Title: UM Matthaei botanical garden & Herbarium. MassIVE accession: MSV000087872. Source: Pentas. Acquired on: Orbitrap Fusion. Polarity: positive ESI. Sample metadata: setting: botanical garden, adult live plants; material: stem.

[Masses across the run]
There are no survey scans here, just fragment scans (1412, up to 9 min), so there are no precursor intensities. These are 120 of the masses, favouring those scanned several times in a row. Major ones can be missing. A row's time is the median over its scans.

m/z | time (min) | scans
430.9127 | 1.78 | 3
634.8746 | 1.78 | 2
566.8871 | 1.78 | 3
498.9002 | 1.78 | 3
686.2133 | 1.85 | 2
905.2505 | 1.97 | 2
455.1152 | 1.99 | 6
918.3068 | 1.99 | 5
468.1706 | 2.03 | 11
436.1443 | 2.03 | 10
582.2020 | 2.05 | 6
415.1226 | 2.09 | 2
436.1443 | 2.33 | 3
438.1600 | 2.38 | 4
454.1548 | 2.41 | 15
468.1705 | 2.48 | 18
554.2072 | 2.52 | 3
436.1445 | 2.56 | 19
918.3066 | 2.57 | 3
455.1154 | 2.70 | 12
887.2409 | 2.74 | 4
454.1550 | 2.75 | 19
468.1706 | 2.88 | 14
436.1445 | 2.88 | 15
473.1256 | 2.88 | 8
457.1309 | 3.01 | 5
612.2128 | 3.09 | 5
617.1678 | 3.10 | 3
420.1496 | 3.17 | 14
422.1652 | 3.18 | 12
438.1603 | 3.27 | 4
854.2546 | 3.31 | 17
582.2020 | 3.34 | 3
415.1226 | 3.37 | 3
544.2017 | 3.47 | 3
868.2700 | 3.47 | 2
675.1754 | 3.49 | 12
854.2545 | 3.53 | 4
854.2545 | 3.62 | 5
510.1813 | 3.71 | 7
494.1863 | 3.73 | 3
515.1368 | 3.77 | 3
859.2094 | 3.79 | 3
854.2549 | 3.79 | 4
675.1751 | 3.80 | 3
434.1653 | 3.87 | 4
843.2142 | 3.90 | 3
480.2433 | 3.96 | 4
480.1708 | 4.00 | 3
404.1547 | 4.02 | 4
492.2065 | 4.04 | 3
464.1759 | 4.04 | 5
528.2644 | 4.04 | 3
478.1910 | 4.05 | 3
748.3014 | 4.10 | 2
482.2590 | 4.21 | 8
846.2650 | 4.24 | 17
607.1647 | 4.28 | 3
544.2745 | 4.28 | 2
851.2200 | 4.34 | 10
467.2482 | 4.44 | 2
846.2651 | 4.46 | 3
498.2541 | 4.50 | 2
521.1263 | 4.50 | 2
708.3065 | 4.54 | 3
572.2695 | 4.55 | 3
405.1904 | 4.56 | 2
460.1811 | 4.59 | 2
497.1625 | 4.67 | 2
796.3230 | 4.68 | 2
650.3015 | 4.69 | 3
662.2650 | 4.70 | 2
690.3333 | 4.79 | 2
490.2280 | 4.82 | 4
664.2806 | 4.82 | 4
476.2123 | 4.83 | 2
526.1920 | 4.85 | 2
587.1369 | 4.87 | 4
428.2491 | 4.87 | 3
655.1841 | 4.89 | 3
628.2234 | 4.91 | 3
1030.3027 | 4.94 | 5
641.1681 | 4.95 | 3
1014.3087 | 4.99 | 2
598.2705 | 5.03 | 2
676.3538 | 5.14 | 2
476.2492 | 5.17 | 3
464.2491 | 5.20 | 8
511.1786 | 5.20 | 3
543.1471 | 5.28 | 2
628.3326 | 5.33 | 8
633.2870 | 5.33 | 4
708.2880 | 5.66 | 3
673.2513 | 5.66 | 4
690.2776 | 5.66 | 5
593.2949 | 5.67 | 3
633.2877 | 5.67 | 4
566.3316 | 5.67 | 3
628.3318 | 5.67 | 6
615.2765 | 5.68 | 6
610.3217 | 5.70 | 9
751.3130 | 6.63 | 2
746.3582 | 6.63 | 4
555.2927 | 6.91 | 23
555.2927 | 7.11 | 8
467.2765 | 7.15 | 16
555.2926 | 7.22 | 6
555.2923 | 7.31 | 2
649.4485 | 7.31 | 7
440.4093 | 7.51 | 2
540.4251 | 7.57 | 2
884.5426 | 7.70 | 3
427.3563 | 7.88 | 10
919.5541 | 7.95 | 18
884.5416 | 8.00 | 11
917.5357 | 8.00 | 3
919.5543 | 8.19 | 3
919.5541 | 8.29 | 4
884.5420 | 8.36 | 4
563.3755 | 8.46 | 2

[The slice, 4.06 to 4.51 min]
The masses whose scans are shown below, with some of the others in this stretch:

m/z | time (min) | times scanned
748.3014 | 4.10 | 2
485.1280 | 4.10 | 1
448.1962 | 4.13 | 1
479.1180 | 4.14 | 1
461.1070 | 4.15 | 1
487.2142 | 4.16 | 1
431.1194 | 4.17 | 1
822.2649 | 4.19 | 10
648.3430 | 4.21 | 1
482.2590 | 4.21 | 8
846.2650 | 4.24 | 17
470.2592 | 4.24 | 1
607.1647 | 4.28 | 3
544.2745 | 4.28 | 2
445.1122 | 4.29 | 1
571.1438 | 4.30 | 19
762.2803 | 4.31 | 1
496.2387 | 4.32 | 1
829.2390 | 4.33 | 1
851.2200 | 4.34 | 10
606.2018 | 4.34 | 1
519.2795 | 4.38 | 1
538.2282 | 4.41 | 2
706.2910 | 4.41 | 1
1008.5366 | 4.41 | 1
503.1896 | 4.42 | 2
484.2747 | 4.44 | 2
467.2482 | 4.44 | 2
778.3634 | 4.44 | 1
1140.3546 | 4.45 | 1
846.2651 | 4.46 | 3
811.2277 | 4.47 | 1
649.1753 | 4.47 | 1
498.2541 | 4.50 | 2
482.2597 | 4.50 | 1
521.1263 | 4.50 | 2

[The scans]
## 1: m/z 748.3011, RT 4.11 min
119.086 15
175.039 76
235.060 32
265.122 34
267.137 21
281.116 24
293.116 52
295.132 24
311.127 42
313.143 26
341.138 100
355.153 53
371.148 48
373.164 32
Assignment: Ion C33H50NO18+, likely [M+NH4]+ of C33H46O18; structure open. A better scan would help confirm this.

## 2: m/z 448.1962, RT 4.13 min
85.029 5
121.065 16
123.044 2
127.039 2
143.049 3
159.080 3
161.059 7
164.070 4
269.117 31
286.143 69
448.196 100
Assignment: Ion C23H30NO8+, likely [M+H]+ of C23H29NO8; structure open. Likely class: Isoquinolines and derivatives.

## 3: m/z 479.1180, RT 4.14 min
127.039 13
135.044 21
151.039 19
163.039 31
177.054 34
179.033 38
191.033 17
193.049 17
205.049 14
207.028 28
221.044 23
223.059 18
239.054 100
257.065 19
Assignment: Composition C22H23O12+; not identified further.

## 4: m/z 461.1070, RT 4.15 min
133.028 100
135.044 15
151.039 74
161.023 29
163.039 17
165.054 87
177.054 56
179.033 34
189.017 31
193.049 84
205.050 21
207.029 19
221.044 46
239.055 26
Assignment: Composition C22H21O11+; not identified further.

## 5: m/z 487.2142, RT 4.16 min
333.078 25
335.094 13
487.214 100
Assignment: Ion C21H36NaO11+, likely [M+Na]+ of C21H36O11; structure open. Likely class: Fatty Acyls.
Structure candidates for C21H36O11 [M+Na]+, most likely first:
- C=CC(C)(CCC=C(C)CO)OC1OC(COC2OCC(O)C(O)C2O)C(O)C(O)C1O: 0.08
- C=CC(C)(CCC=C(C)CO)OC1OC(COC2OCC(O)(CO)C2O)C(O)C(O)C1O: 0.05
- not listed: 0.87

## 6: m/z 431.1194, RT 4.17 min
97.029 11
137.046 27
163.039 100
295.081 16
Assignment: Assigned product ions: 295.081 C14H15O7+, 163.039 C9H7O3+, 137.046 C5H5N4O+. Ion C19H19N4O8+, likely [M+H]+ of C19H18N4O8; structure open.

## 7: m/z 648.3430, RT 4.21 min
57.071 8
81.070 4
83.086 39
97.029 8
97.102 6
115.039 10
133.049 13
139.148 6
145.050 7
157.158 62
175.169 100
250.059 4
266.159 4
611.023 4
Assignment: Ranked ion formulas (unconfirmed): C27H54NO16+, score 0.62. Top candidate: [M+NH4]+ of C27H50O16. Fragments with one fitting formula: 157.158 C10H21O+, 133.049 C5H9O4+, 115.039 C5H7O3+, 97.029 C5H5O2+, 83.086 C6H11+.

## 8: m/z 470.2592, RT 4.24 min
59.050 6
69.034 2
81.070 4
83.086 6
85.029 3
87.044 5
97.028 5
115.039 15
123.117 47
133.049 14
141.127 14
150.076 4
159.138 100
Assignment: Assigned ions: 159.138 C9H19O2+, 123.117 C9H15+. Ion C20H40NO11+, likely [M+NH4]+ of C20H36O11; structure open. Likely class: Fatty Acyls.

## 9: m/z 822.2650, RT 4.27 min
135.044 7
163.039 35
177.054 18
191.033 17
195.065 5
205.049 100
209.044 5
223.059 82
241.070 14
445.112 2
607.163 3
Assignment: Ion C34H48NO22+, likely [M+NH4]+ of C34H44O22; structure open.

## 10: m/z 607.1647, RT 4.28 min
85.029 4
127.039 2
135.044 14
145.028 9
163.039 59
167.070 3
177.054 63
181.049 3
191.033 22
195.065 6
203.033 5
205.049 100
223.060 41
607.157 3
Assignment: Composition C28H31O15+; not identified further.

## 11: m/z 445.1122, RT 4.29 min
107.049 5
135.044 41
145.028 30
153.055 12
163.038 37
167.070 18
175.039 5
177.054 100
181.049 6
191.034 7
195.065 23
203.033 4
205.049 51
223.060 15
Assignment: Assigned product ions: 205.049 C11H9O4+, 177.054 C10H9O3+. Composition C22H21O10+; not identified further.

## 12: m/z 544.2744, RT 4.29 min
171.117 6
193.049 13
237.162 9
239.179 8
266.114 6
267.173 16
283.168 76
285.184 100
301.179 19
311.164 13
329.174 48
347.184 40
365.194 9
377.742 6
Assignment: Fragment formulas: 347.184 C20H27O5+, 285.184 C19H25O2+, 283.168 C19H23O2+. Ion C26H42NO11+, likely [M+NH4]+ of C26H38O11; structure open.

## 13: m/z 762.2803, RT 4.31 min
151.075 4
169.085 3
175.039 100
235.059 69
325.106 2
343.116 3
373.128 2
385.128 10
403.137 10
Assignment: Ion formula probably C33H48NO19+.

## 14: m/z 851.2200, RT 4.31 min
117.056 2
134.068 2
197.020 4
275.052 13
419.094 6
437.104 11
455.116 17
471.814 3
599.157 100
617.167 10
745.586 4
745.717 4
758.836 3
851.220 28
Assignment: Fragments: 599.157 C24H32NaO16+, 437.104 C18H22NaO11+, 275.052 C12H12NaO6+. [M+Na]+ of C36H44O22; a weak lead is CC(=O)OCC1=CC(O)C2C(C(=O)OC3C(OC4OC=C5C(=O)OC6C=C(COC(C)=O)C4C56)OC(CO)C(O)C3O)=COC(OC3OC(CO)C(O)C(O)C3O)C12 or something close to it. Likely class: Organooxygen compounds.
Structure candidates for C36H44O22 [M+Na]+, most likely first:
- CC(=O)OCC1=CC(O)C2C(C(=O)OC3C(OC4OC=C5C(=O)OC6C=C(COC(C)=O)C4C56)OC(CO)C(O)C3O)=COC(OC3OC(CO)C(O)C(O)C3O)C12: 0.40
- CC(=O)OCC1=CC(O)C2C(C(=O)OCC3OC(OC4OC=C5C(=O)OC6C=C(COC(C)=O)C4C56)C(O)C(O)C3O)=COC(OC3OC(CO)C(O)C(O)C3O)C12: 0.20
- CC(=O)OCC1=CC(O)C2C(C(=O)OC3C(O)C(CO)OC(OC4OC=C5C(=O)OC6C=C(COC(C)=O)C4C56)C3O)=COC(OC3OC(CO)C(O)C(O)C3O)C12 (in silico): 0.03
- not listed: 0.37

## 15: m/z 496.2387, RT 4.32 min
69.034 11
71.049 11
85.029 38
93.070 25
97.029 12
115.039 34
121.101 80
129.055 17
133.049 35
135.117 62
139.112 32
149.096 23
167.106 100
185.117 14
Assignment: Ion C21H38NO12+, likely [M+NH4]+ of C21H34O12; structure open.

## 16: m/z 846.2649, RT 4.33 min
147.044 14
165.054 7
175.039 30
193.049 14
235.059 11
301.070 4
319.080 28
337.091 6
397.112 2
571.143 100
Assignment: Peaks explained: 319.080 C16H15O7+, 175.039 C10H7O3+. Composition C36H48NO22+; not identified further.

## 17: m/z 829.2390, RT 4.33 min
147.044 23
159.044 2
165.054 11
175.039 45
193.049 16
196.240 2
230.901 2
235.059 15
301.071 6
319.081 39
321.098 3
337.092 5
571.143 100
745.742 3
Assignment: Elutes with scan 14, and the two masses fit one molecule, C36H44O22, as [M+Na]+ there and [M+H]+ here. [M+H]+ of C36H44O22; a weak lead is CC(=O)OCC1=CC(O)C2C(C(=O)OC3C(OC4OC=C5C(=O)OC6C=C(COC(C)=O)C4C56)OC(CO)C(O)C3O)=COC(OC3OC(CO)C(O)C(O)C3O)C12 or something close to it. Likely class: Organooxygen compounds.
Structure candidates for C36H44O22 [M+H]+, most likely first:
- CC(=O)OCC1=CC(O)C2C(C(=O)OC3C(OC4OC=C5C(=O)OC6C=C(COC(C)=O)C4C56)OC(CO)C(O)C3O)=COC(OC3OC(CO)C(O)C(O)C3O)C12: 0.34
- CC(=O)OCC1=CC(O)C2C(C(=O)OCC3OC(OC4OC=C5C(=O)OC6C=C(COC(C)=O)C4C56)C(O)C(O)C3O)=COC(OC3OC(CO)C(O)C(O)C3O)C12: 0.21
- not listed: 0.45

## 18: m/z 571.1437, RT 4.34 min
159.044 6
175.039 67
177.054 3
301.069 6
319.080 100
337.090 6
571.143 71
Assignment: Ion formula probably C28H27O13+.

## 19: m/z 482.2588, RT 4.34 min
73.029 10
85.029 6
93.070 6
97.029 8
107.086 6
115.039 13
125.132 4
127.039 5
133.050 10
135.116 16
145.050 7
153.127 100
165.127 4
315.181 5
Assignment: Appears at about the same time as scan 5, and together they fit one molecule, C21H36O11, as [M+Na]+ there and [M+NH4]+ here. So this ion is probably C21H40NO11+.

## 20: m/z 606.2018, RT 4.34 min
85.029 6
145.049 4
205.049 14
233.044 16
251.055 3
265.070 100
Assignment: Ion C25H36NO16+, likely [M+NH4]+ of C25H32O16; structure open.

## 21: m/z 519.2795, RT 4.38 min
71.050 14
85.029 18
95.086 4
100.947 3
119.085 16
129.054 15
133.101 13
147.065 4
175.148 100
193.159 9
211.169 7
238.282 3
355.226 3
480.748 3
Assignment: Fragment formulas: 175.148 C13H19+, 85.029 C4H5O2+. Ion C25H43O11+, likely [M+H]+ of C25H42O11; structure open.

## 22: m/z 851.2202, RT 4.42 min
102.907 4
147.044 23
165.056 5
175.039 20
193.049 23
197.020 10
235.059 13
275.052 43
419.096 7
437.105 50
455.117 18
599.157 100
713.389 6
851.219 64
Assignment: Assigned product ions: 599.157 C24H32NaO16+, 437.105 C18H22NaO11+. Composition C36H44NaO22+; not identified further. Likely class: Organooxygen compounds.

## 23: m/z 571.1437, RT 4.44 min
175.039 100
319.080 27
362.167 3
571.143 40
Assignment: Ion formula probably C28H27O13+.

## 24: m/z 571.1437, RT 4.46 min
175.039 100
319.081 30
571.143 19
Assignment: Peaks explained: 319.081 C16H15O7+, 175.039 C10H7O3+. Ion formula probably C28H27O13+.

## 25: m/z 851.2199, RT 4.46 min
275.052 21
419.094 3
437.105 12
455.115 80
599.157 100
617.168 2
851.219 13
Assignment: [M+Na]+ of C36H44O22; a weak lead is CC(=O)OCC1=CC(O)C2C(C(=O)OC3C(OC4OC=C5C(=O)OC6C=C(COC(C)=O)C4C56)OC(CO)C(O)C3O)=COC(OC3OC(CO)C(O)C(O)C3O)C12 or something close to it. Likely class: Organooxygen compounds.
Structure candidates for C36H44O22 [M+Na]+, most likely first:
- CC(=O)OCC1=CC(O)C2C(C(=O)OC3C(OC4OC=C5C(=O)OC6C=C(COC(C)=O)C4C56)OC(CO)C(O)C3O)=COC(OC3OC(CO)C(O)C(O)C3O)C12: 0.40
- CC(=O)OCC1=CC(O)C2C(C(=O)OCC3OC(OC4OC=C5C(=O)OC6C=C(COC(C)=O)C4C56)C(O)C(O)C3O)=COC(OC3OC(CO)C(O)C(O)C3O)C12: 0.20
- CC(=O)OCC1=CC(O)C2C(C(=O)OC3C(O)C(CO)OC(OC4OC=C5C(=O)OC6C=C(COC(C)=O)C4C56)C3O)=COC(OC3OC(CO)C(O)C(O)C3O)C12 (in silico): 0.03
- not listed: 0.37

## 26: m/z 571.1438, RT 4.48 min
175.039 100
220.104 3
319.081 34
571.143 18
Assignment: Fragment formulas: 319.081 C16H15O7+, 175.039 C10H7O3+. Ion formula probably C28H27O13+.

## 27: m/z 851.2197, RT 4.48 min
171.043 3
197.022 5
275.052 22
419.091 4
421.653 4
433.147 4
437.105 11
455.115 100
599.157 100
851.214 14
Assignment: [M+Na]+ of C36H44O22; a weak lead is CC(=O)OCC1=CC(O)C2C(C(=O)OC3C(OC4OC=C5C(=O)OC6C=C(COC(C)=O)C4C56)OC(CO)C(O)C3O)=COC(OC3OC(CO)C(O)C(O)C3O)C12 or something close to it. Likely class: Organooxygen compounds.
Structure candidates for C36H44O22 [M+Na]+, most likely first:
- CC(=O)OCC1=CC(O)C2C(C(=O)OC3C(OC4OC=C5C(=O)OC6C=C(COC(C)=O)C4C56)OC(CO)C(O)C3O)=COC(OC3OC(CO)C(O)C(O)C3O)C12: 0.40
- CC(=O)OCC1=CC(O)C2C(C(=O)OCC3OC(OC4OC=C5C(=O)OC6C=C(COC(C)=O)C4C56)C(O)C(O)C3O)=COC(OC3OC(CO)C(O)C(O)C3O)C12: 0.20
- CC(=O)OCC1=CC(O)C2C(C(=O)OC3C(O)C(CO)OC(OC4OC=C5C(=O)OC6C=C(COC(C)=O)C4C56)C3O)=COC(OC3OC(CO)C(O)C(O)C3O)C12 (in silico): 0.03
- not listed: 0.37

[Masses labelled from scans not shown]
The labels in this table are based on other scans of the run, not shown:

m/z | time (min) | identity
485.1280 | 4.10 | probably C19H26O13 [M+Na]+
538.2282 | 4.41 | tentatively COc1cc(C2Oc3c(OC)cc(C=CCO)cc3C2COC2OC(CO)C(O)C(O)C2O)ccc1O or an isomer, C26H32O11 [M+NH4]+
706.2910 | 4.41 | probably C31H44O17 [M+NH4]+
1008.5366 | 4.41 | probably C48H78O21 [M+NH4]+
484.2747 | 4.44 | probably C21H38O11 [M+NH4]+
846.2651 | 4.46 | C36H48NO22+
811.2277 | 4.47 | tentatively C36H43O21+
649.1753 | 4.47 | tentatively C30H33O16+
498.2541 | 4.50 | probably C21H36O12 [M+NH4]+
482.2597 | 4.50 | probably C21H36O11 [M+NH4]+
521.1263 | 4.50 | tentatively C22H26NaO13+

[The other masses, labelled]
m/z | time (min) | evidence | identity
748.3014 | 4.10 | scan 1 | probably C33H46O18 [M+NH4]+
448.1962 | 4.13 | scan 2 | probably C23H29NO8 [M+H]+
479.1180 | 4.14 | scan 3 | C22H23O12+
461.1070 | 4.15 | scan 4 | C22H21O11+
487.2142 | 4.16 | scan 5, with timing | probably [M+Na]+ of the molecule that gives 482.2590 (C21H36O11)
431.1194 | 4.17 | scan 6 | probably C19H18N4O8 [M+H]+
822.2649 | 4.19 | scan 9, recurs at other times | probably C34H44O22 [M+NH4]+ (perhaps background, or a peak's tail)
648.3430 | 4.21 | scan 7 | unknown
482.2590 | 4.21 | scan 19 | probably C21H36O11 [M+NH4]+
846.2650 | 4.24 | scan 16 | probably C36H48NO22+
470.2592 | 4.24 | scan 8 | probably C20H36O11 [M+NH4]+
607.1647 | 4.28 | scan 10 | C28H31O15+
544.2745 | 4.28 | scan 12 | probably C26H38O11 [M+NH4]+
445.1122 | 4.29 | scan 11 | C22H21O10+
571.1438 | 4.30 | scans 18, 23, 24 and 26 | tentatively C28H27O13+
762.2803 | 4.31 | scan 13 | tentatively C33H48NO19+
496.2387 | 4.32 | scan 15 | probably C21H34O12 [M+NH4]+
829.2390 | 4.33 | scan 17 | tentatively CC(=O)OCC1=CC(O)C2C(C(=O)OC3C(OC4OC=C5C(=O)OC6C=C(COC(C)=O)C4C56)OC(CO)C(O)C3O)=COC(OC3OC(CO)C(O)C(O)C3O)C12 or an isomer, C36H44O22 [M+H]+
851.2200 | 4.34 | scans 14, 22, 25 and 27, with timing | probably [M+Na]+ of the molecule that gives 829.2390 (C36H44O22)
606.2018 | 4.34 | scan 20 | probably C25H32O16 [M+NH4]+
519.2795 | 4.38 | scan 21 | probably C25H42O11 [M+H]+
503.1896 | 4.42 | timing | probably [M+H-H2O]+ of the molecule that gives 538.2282 (C26H32O11)
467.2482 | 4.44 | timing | probably [M+H]+ of the molecule that gives 484.2747 (C21H38O11)
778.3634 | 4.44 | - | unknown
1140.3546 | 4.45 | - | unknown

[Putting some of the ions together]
- At 4.21 min, 2 masses probably come from one molecule, C21H36O11: 482.2590 [M+NH4]+ and 487.2142 [M+Na]+.
- At 4.33 min, 2 masses probably come from one molecule, tentatively CC(=O)OCC1=CC(O)C2C(C(=O)OC3C(OC4OC=C5C(=O)OC6C=C(COC(C)=O)C4C56)OC(CO)C(O)C3O)=COC(OC3OC(CO)C(O)C(O)C3O)C12 or an isomer (C36H44O22): 829.2390 [M+H]+ and 851.2200 [M+Na]+.
- At 4.41 min, 2 masses probably come from one molecule, tentatively COc1cc(C2Oc3c(OC)cc(C=CCO)cc3C2COC2OC(CO)C(O)C(O)C2O)ccc1O or an isomer (C26H32O11): 538.2282 [M+NH4]+ and 503.1896 [M+H-H2O]+.
- At 4.44 min, 2 masses probably come from one molecule, C21H38O11: 484.2747 [M+NH4]+ and 467.2482 [M+H]+.